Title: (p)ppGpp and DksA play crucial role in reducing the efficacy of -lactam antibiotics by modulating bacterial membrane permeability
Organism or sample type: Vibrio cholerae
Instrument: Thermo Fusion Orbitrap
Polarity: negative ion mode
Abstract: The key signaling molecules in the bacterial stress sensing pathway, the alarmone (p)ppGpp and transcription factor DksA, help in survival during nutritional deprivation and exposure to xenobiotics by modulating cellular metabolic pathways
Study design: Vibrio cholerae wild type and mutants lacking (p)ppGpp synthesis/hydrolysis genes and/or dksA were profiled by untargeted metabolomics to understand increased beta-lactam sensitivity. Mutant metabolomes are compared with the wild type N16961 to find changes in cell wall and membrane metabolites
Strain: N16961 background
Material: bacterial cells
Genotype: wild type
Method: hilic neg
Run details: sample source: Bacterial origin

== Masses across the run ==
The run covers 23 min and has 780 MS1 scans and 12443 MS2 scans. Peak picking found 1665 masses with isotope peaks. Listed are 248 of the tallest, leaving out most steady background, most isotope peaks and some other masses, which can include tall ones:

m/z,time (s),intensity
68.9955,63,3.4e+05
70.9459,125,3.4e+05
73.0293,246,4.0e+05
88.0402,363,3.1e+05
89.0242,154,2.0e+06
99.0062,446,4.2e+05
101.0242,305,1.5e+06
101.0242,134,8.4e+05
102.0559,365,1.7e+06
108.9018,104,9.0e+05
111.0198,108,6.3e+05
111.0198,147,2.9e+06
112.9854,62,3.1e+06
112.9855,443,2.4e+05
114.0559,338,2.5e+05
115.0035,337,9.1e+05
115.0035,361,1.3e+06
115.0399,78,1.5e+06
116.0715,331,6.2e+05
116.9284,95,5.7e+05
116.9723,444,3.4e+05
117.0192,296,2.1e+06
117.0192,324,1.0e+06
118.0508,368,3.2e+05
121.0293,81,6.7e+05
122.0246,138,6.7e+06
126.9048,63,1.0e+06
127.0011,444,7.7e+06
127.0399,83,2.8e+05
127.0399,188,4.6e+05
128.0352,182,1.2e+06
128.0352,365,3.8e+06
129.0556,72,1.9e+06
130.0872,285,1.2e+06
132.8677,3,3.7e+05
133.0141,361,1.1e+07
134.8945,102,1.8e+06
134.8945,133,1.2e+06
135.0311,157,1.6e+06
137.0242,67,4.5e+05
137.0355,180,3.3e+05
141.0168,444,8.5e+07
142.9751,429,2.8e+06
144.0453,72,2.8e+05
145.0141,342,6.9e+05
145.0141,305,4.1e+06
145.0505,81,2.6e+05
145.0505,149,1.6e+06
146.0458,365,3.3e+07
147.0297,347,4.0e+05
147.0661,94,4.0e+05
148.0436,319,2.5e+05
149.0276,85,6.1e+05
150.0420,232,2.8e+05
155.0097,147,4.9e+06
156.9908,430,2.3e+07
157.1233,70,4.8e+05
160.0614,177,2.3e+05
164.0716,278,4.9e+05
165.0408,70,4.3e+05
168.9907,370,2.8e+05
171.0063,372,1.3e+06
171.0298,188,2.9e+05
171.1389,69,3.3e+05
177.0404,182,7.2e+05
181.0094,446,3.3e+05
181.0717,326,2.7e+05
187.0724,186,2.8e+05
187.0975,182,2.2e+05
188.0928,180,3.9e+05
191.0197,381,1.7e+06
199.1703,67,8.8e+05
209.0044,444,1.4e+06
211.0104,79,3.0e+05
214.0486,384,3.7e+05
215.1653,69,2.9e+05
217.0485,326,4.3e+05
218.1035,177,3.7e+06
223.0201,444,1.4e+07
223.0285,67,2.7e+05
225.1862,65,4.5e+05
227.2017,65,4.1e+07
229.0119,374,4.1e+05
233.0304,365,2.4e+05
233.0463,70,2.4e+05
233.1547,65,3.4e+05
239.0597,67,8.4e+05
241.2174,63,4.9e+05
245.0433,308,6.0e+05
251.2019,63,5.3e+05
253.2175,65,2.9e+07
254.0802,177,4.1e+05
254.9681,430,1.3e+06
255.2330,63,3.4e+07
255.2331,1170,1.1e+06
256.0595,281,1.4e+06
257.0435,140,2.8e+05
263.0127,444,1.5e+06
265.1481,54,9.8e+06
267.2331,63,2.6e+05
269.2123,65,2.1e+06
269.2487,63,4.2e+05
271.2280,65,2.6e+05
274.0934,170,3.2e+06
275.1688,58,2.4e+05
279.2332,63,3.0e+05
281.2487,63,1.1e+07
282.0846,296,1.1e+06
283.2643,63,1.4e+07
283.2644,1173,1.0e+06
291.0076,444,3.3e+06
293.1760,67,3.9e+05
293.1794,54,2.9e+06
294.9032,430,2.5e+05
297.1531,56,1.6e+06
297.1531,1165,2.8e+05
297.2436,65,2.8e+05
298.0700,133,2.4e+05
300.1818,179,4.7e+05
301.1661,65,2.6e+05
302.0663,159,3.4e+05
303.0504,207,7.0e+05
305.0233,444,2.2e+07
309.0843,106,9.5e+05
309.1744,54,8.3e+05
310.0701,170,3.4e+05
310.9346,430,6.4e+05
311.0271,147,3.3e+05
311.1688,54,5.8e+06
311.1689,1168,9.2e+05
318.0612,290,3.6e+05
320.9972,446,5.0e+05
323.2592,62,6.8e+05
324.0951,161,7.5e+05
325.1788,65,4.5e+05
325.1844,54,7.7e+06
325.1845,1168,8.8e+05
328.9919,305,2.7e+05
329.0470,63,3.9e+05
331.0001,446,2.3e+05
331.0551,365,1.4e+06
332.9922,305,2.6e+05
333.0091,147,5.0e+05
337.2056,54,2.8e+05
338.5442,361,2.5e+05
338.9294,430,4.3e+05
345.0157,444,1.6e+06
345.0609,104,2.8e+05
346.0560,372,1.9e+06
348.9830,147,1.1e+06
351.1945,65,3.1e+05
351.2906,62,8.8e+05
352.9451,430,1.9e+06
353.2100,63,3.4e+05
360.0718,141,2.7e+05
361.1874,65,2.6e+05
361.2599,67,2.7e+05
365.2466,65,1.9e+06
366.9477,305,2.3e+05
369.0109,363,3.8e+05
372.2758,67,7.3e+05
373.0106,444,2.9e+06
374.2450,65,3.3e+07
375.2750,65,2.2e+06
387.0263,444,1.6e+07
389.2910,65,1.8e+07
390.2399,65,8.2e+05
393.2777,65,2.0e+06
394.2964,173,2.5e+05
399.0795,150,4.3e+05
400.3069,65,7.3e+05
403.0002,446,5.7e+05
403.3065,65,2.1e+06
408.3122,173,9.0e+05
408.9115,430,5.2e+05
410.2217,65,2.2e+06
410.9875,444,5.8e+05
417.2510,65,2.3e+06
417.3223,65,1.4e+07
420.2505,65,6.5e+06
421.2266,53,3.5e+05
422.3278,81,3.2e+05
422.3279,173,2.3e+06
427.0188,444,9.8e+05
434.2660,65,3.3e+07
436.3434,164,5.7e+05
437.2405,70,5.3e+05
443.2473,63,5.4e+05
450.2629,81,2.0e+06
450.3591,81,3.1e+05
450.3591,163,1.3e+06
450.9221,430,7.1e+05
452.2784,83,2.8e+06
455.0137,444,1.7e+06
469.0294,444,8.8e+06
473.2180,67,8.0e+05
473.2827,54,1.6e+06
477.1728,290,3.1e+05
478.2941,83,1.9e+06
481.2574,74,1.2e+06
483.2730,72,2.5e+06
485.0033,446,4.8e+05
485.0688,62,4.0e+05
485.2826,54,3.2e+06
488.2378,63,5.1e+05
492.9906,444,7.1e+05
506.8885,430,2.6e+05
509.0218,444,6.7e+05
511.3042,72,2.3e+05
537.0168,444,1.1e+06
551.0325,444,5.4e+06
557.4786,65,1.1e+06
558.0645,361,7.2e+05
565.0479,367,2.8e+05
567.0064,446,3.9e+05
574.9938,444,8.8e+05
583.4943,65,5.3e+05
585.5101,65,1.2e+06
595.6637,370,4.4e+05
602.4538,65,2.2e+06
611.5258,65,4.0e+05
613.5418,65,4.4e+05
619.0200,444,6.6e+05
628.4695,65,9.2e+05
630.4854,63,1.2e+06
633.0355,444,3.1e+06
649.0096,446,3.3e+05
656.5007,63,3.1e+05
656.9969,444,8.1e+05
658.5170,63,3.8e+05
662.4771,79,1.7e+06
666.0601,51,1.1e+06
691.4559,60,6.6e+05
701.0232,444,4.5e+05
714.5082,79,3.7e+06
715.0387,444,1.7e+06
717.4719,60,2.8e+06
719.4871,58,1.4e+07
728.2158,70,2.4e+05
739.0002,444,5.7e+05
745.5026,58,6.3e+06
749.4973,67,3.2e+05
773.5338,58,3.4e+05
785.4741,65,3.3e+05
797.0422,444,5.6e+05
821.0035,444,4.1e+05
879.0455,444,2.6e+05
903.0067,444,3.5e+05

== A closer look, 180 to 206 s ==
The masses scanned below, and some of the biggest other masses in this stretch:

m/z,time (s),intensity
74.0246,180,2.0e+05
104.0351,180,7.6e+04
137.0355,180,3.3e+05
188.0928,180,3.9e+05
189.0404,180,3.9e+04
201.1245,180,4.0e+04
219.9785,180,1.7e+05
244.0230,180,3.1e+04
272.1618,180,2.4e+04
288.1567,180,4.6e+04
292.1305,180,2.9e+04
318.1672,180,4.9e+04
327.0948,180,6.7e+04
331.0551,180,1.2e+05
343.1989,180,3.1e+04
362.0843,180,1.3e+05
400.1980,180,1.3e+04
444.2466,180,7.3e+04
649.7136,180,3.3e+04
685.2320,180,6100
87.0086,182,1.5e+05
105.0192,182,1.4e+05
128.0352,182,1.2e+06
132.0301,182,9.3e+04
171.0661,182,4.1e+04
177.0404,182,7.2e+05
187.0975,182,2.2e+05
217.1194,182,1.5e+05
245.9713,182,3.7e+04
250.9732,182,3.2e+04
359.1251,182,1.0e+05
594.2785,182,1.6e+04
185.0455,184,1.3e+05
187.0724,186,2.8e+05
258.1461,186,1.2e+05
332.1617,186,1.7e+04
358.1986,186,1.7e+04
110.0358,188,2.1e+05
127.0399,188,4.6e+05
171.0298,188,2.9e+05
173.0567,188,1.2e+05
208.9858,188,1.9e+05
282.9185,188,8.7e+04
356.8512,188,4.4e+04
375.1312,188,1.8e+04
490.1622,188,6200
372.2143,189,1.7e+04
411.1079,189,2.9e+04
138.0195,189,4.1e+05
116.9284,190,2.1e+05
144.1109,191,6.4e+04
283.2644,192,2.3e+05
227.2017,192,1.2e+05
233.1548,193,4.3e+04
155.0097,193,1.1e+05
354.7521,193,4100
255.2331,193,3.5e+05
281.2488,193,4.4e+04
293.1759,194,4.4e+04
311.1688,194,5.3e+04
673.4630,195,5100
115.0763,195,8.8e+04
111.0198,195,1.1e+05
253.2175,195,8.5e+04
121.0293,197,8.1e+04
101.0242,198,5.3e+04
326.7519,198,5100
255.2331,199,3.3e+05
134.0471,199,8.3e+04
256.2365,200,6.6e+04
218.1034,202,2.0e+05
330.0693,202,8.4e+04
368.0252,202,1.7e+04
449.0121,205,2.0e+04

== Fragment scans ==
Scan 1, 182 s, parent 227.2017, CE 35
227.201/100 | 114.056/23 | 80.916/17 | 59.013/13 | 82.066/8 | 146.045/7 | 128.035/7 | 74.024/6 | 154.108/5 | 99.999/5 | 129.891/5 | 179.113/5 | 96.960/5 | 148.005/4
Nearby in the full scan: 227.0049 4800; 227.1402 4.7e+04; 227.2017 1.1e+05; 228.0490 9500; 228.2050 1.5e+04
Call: Ion formula probably C14H27O2-.

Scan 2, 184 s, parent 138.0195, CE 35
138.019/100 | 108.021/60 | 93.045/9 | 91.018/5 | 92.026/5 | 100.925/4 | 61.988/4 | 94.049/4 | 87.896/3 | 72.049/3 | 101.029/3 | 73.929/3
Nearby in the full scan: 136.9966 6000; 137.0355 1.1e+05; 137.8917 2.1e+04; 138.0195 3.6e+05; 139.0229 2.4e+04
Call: Likely formula C6H5NO3 ([M-H]-, ion C6H4NO3-).

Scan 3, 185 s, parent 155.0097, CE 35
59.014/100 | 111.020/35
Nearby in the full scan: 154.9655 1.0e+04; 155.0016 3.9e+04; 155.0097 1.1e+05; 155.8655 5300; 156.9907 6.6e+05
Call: Ion formula probably C5H3N2O4-.
Ranked candidates for C5H4N2O4 [M-H]-:
  Orotic acid, O=C(O)c1cc(O)nc(O)n1 0.20
  none of these 0.80
Assigned peaks:
  59.014: C2H3O2-
  111.020: C4H3N2O2-

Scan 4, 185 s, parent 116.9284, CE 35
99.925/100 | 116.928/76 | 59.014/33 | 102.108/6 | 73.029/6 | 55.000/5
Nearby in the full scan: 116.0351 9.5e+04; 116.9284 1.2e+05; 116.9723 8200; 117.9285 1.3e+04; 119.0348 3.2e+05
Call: No annotation.

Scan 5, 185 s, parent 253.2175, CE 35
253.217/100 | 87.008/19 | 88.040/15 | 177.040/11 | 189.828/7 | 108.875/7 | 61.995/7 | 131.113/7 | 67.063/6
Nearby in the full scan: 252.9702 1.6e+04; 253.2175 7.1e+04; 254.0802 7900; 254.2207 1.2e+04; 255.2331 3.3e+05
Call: Ion formula probably C16H29O2-.

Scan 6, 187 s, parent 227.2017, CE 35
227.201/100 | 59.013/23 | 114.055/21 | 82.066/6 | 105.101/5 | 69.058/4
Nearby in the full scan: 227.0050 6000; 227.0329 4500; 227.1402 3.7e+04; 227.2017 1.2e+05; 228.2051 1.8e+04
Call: Composition C14H27O2-; not identified further.

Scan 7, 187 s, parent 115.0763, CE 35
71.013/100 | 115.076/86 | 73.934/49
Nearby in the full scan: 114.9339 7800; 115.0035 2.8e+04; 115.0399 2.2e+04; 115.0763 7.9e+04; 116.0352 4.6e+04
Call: Likely formula C6H12O2 ([M-H]-, ion C6H11O2-). A better scan would help confirm this.
Assigned peaks:
  71.013: C3H3O2-
  115.076: C6H11O2- (precursor)

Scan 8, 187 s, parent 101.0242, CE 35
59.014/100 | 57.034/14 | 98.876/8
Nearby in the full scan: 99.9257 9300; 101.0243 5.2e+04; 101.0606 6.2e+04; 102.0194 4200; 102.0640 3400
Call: Ion formula probably C4H5O3-. The spectrum may be mixed.
Assigned peaks:
  57.034: C3H5O-
  59.014: C2H3O2-

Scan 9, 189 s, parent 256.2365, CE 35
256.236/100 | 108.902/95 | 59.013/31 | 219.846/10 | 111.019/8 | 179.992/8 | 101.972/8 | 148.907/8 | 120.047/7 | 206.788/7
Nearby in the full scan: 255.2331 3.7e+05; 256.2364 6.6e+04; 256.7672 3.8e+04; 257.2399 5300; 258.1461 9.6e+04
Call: Composition C16H31O2-; not identified further. The selected precursor is its M+1 isotope peak.

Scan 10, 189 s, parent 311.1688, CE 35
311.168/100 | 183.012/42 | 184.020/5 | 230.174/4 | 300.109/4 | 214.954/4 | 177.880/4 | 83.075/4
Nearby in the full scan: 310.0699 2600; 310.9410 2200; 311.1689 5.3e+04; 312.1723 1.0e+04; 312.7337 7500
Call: Ion formula probably C17H27O3S-.
Ranked candidates for C17H28O3S [M-H]-:
  4-undecylbenzenesulfonic acid, CCCCCCCCCCCc1ccc(S(=O)(=O)O)cc1 0.16
  4-undecan-3-ylbenzenesulfonic acid, CCCCCCCCC(CC)c1ccc(S(=O)(=O)O)cc1 0.07
  C11-LAS, CCCCCCC(CCCC)c1ccc(S(=O)(=O)O)cc1 0.06
  4-undecan-2-ylbenzenesulfonic acid, CCCCCCCCCC(C)c1ccc(S(=O)(=O)O)cc1 0.03
  none of these 0.68
Assigned peaks:
  183.012: C8H7O3S-
  184.020: C8H8O3S-•
  311.168: C17H27O3S- (precursor)

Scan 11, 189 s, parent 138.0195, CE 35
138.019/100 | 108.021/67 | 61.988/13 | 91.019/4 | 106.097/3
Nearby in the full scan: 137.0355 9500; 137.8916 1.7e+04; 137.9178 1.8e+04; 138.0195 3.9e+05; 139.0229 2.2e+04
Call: Composition C6H4NO3-; not identified further.

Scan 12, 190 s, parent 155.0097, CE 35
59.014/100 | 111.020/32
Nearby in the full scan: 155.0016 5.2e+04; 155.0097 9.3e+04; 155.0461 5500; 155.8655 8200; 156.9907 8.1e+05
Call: Likely formula C5H4N2O4 ([M-H]-, ion C5H3N2O4-).
Ranked candidates for C5H4N2O4 [M-H]-:
  Orotic acid, O=C(O)c1cc(O)nc(O)n1 0.15
  none of these 0.85
Assigned peaks:
  59.014: C2H3O2-
  111.020: C4H3N2O2-

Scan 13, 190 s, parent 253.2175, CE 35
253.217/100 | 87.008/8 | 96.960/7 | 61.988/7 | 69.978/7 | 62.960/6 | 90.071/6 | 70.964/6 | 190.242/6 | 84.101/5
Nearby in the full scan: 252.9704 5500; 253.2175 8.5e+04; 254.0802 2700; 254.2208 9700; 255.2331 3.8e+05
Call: Ion formula probably C16H29O2-.

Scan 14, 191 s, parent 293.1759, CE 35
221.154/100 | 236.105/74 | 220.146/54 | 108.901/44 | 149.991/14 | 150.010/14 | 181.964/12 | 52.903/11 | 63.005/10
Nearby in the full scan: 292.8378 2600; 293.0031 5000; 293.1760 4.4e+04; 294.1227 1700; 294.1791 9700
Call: Composition C17H25O4-; not identified further.
Assigned peaks:
  220.146: C14H20O2-•
  221.154: C14H21O2-
  236.105: C13H16O4-•

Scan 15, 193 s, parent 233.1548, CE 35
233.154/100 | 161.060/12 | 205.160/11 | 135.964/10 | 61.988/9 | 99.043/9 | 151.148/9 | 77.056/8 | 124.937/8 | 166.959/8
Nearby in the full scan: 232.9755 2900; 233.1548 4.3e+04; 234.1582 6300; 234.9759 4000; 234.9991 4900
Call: Composition C15H21O2-; not identified further.

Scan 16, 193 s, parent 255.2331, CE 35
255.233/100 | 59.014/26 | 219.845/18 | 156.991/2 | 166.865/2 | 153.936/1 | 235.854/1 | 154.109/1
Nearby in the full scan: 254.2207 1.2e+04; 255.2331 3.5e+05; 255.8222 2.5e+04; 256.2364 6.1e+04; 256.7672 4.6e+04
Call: Likely formula C16H32O2 ([M-H]-, ion C16H31O2-). A better scan would help confirm this.
Assigned peaks:
  59.014: C2H3O2-
  255.233: C16H31O2- (precursor)

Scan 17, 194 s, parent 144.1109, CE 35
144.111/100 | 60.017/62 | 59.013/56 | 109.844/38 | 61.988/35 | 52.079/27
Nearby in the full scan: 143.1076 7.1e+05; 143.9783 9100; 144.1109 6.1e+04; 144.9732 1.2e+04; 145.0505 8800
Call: Composition C8H15O2-; not identified further. The selected precursor is its M+1 isotope peak.

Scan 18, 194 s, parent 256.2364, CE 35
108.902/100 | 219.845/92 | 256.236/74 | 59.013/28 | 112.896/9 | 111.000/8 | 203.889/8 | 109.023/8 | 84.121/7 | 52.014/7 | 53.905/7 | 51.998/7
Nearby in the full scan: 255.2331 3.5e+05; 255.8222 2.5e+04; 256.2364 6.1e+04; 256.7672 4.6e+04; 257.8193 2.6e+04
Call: Composition C16H31O2-; not identified further. The selected precursor is its M+1 isotope peak. The spectrum may be mixed.

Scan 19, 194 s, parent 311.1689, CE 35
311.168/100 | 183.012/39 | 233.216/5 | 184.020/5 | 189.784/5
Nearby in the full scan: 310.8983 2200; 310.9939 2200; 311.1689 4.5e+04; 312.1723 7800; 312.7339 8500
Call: Likely formula C17H28O3S ([M-H]-, ion C17H27O3S-). Class: Benzene and substituted derivatives. A better scan would help confirm this.
Ranked candidates for C17H28O3S [M-H]-:
  4-undecan-3-ylbenzenesulfonic acid, CCCCCCCCC(CC)c1ccc(S(=O)(=O)O)cc1 0.12
  4-undecan-6-ylbenzenesulfonic acid, CCCCCC(CCCCC)c1ccc(S(=O)(=O)O)cc1 0.10
  C11-LAS, CCCCCCC(CCCC)c1ccc(S(=O)(=O)O)cc1 0.06
  4-undecan-2-ylbenzenesulfonic acid, CCCCCCCCCC(C)c1ccc(S(=O)(=O)O)cc1 0.06
  none of these 0.66
Assigned peaks:
  183.012: C8H7O3S-
  184.020: C8H8O3S-•
  311.168: C17H27O3S- (precursor)

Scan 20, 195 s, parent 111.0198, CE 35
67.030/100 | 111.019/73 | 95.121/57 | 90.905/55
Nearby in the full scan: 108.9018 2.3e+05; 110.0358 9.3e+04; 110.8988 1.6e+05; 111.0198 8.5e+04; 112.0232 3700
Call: Ion formula probably C4H3N2O2-. A better scan would help confirm this. The spectrum may be mixed.

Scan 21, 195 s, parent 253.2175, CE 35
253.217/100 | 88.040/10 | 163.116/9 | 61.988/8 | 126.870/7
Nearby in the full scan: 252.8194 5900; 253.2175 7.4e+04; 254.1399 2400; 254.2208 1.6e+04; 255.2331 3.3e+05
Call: Ion formula probably C16H29O2-. A better scan would help confirm this.

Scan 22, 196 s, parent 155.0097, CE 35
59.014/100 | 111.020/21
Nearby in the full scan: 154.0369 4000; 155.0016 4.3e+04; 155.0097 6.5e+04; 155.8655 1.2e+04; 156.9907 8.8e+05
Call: Likely formula C5H4N2O4 ([M-H]-, ion C5H3N2O4-).
Ranked candidates for C5H4N2O4 [M-H]-:
  Orotic acid, O=C(O)c1cc(O)nc(O)n1 0.15
  none of these 0.85
Assigned peaks:
  59.014: C2H3O2-
  111.020: C4H3N2O2-

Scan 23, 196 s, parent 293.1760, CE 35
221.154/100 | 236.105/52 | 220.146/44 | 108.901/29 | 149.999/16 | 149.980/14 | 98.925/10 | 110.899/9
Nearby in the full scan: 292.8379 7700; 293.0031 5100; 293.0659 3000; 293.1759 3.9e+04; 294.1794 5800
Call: Composition C17H25O4-; not identified further.
Assigned peaks:
  220.146: C14H20O2-•
  221.154: C14H21O2-
  236.105: C13H16O4-•

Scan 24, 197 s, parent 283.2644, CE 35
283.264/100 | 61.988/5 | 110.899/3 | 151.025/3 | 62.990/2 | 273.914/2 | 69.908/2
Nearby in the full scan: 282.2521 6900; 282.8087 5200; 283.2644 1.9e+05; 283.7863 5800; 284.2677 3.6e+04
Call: Ion formula probably C18H35O2-.

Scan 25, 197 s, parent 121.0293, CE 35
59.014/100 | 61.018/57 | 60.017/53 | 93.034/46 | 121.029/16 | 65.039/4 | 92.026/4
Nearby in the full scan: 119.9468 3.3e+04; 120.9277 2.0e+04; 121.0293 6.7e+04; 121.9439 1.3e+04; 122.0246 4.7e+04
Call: Likely formula C7H6O2 ([M-H]-, ion C7H5O2-).

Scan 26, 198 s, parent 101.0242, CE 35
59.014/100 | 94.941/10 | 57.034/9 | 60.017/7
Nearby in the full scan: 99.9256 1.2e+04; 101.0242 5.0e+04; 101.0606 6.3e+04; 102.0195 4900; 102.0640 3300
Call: Likely formula C4H6O3 ([M-H]-, ion C4H5O3-).
Ranked candidates for C4H6O3 [M-H]-:
  3-hydroxybut-3-enoic Acid, C=C(O)CC(=O)O 0.10
  Acetic anhydride, CC(=O)OC(C)=O 0.04
  none of these 0.86
Assigned peaks:
  57.034: C3H5O-
  59.014: C2H3O2-

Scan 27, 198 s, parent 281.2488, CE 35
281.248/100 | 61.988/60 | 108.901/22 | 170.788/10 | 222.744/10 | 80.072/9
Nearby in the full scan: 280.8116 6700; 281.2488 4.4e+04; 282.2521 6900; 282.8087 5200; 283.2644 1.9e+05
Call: Ion formula probably C18H33O2-.

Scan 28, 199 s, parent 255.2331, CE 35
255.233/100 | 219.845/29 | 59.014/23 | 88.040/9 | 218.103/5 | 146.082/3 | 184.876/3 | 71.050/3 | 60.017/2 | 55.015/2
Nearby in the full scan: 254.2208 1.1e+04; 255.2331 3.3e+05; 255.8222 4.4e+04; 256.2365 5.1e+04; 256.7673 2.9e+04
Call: Likely formula C16H32O2 ([M-H]-, ion C16H31O2-).

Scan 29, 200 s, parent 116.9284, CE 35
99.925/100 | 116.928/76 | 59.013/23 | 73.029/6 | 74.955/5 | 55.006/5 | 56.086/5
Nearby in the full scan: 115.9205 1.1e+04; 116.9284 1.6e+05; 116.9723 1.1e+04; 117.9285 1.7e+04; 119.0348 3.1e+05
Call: No annotation.

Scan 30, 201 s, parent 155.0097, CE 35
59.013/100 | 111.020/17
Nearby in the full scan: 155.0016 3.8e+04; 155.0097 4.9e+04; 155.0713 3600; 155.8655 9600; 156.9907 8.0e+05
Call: Likely formula C5H4N2O4 ([M-H]-, ion C5H3N2O4-).
Ranked candidates for C5H4N2O4 [M-H]-:
  Orotic acid, O=C(O)c1cc(O)nc(O)n1 0.15
  none of these 0.85
Assigned peaks:
  59.013: C2H3O2-
  111.020: C4H3N2O2-

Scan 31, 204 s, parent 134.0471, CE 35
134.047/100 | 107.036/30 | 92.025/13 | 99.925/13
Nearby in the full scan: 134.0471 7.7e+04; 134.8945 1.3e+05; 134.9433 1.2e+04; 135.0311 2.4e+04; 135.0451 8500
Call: Likely formula C5H5N5 ([M-H]-, ion C5H4N5-).
Ranked candidates for C5H5N5 [M-H]-:
  Adenine, Nc1nc[nH]c2ncnc1-2 0.42
  2-Aminopurine, Nc1ncc2[nH]cnc2n1 0.05
  none of these 0.53
Assigned peaks:
  92.025: C4H2N3-
  107.036: C4H3N4-
  134.047: C5H4N5- (precursor)

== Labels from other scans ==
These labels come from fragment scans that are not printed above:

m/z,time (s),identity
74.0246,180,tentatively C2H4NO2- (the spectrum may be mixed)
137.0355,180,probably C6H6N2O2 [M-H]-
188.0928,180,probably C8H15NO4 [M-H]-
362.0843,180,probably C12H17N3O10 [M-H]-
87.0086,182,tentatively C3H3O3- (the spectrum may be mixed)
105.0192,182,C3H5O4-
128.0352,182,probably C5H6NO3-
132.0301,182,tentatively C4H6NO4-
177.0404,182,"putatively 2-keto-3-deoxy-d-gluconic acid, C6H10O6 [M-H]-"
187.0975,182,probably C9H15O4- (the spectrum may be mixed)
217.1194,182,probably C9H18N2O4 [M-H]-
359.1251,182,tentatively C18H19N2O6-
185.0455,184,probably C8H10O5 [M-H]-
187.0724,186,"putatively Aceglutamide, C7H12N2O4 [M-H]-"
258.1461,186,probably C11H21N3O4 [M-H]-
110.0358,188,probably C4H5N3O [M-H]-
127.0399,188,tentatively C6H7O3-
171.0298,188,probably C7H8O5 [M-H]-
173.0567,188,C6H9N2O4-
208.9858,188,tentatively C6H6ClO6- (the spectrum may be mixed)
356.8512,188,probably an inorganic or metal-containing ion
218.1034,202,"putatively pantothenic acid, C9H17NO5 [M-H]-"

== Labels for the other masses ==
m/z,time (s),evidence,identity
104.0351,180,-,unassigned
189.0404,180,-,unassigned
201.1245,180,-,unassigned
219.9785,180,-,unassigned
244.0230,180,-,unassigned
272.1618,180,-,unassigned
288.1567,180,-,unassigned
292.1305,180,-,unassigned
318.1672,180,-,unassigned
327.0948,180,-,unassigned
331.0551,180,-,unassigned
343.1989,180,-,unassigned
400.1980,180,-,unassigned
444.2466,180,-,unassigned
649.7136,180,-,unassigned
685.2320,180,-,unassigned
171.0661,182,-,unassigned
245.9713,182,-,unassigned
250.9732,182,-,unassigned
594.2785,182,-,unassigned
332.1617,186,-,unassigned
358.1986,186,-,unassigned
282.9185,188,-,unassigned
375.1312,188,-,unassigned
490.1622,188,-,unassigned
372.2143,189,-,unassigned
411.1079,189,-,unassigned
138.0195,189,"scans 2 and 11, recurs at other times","probably C6H5NO3 [M-H]- (perhaps background, or a peak's tail)"
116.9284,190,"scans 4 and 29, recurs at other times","unassigned (perhaps background, or a peak's tail)"
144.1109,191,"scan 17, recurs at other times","perhaps an isotope peak of C8H15O2- (perhaps background, or a peak's tail)"
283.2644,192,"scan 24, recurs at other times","tentatively C18H35O2- (perhaps background, or a peak's tail)"
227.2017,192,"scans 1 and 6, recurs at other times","tentatively C14H27O2- (perhaps background, or a peak's tail)"
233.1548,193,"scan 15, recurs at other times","probably C15H21O2- (perhaps background, or a peak's tail)"
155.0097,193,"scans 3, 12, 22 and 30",probably C5H4N2O4 [M-H]-
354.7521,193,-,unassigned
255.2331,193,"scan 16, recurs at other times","probably C16H32O2 [M-H]- (perhaps background, or a peak's tail)"
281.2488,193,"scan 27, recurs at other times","tentatively C18H33O2- (perhaps background, or a peak's tail)"
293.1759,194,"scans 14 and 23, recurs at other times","C17H25O4- (perhaps background, or a peak's tail)"
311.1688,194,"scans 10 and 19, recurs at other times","probably C17H28O3S [M-H]- (perhaps background, or a peak's tail)"
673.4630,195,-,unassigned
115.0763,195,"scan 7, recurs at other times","probably C6H12O2 [M-H]- (perhaps background, or a peak's tail)"
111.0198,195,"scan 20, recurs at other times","tentatively C4H3N2O2- (the spectrum may be mixed) (perhaps background, or a peak's tail)"
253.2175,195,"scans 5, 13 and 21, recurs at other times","tentatively C16H29O2- (perhaps background, or a peak's tail)"
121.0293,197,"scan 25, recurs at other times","probably C7H6O2 [M-H]- (perhaps background, or a peak's tail)"
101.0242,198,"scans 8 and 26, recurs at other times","probably C4H6O3 [M-H]- (perhaps background, or a peak's tail)"
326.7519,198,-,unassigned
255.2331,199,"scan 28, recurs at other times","probably C16H32O2 [M-H]- (perhaps background, or a peak's tail)"
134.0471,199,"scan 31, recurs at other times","probably C5H5N5 [M-H]- (perhaps background, or a peak's tail)"
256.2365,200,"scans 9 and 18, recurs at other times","perhaps an isotope peak of C16H31O2- (perhaps background, or a peak's tail)"
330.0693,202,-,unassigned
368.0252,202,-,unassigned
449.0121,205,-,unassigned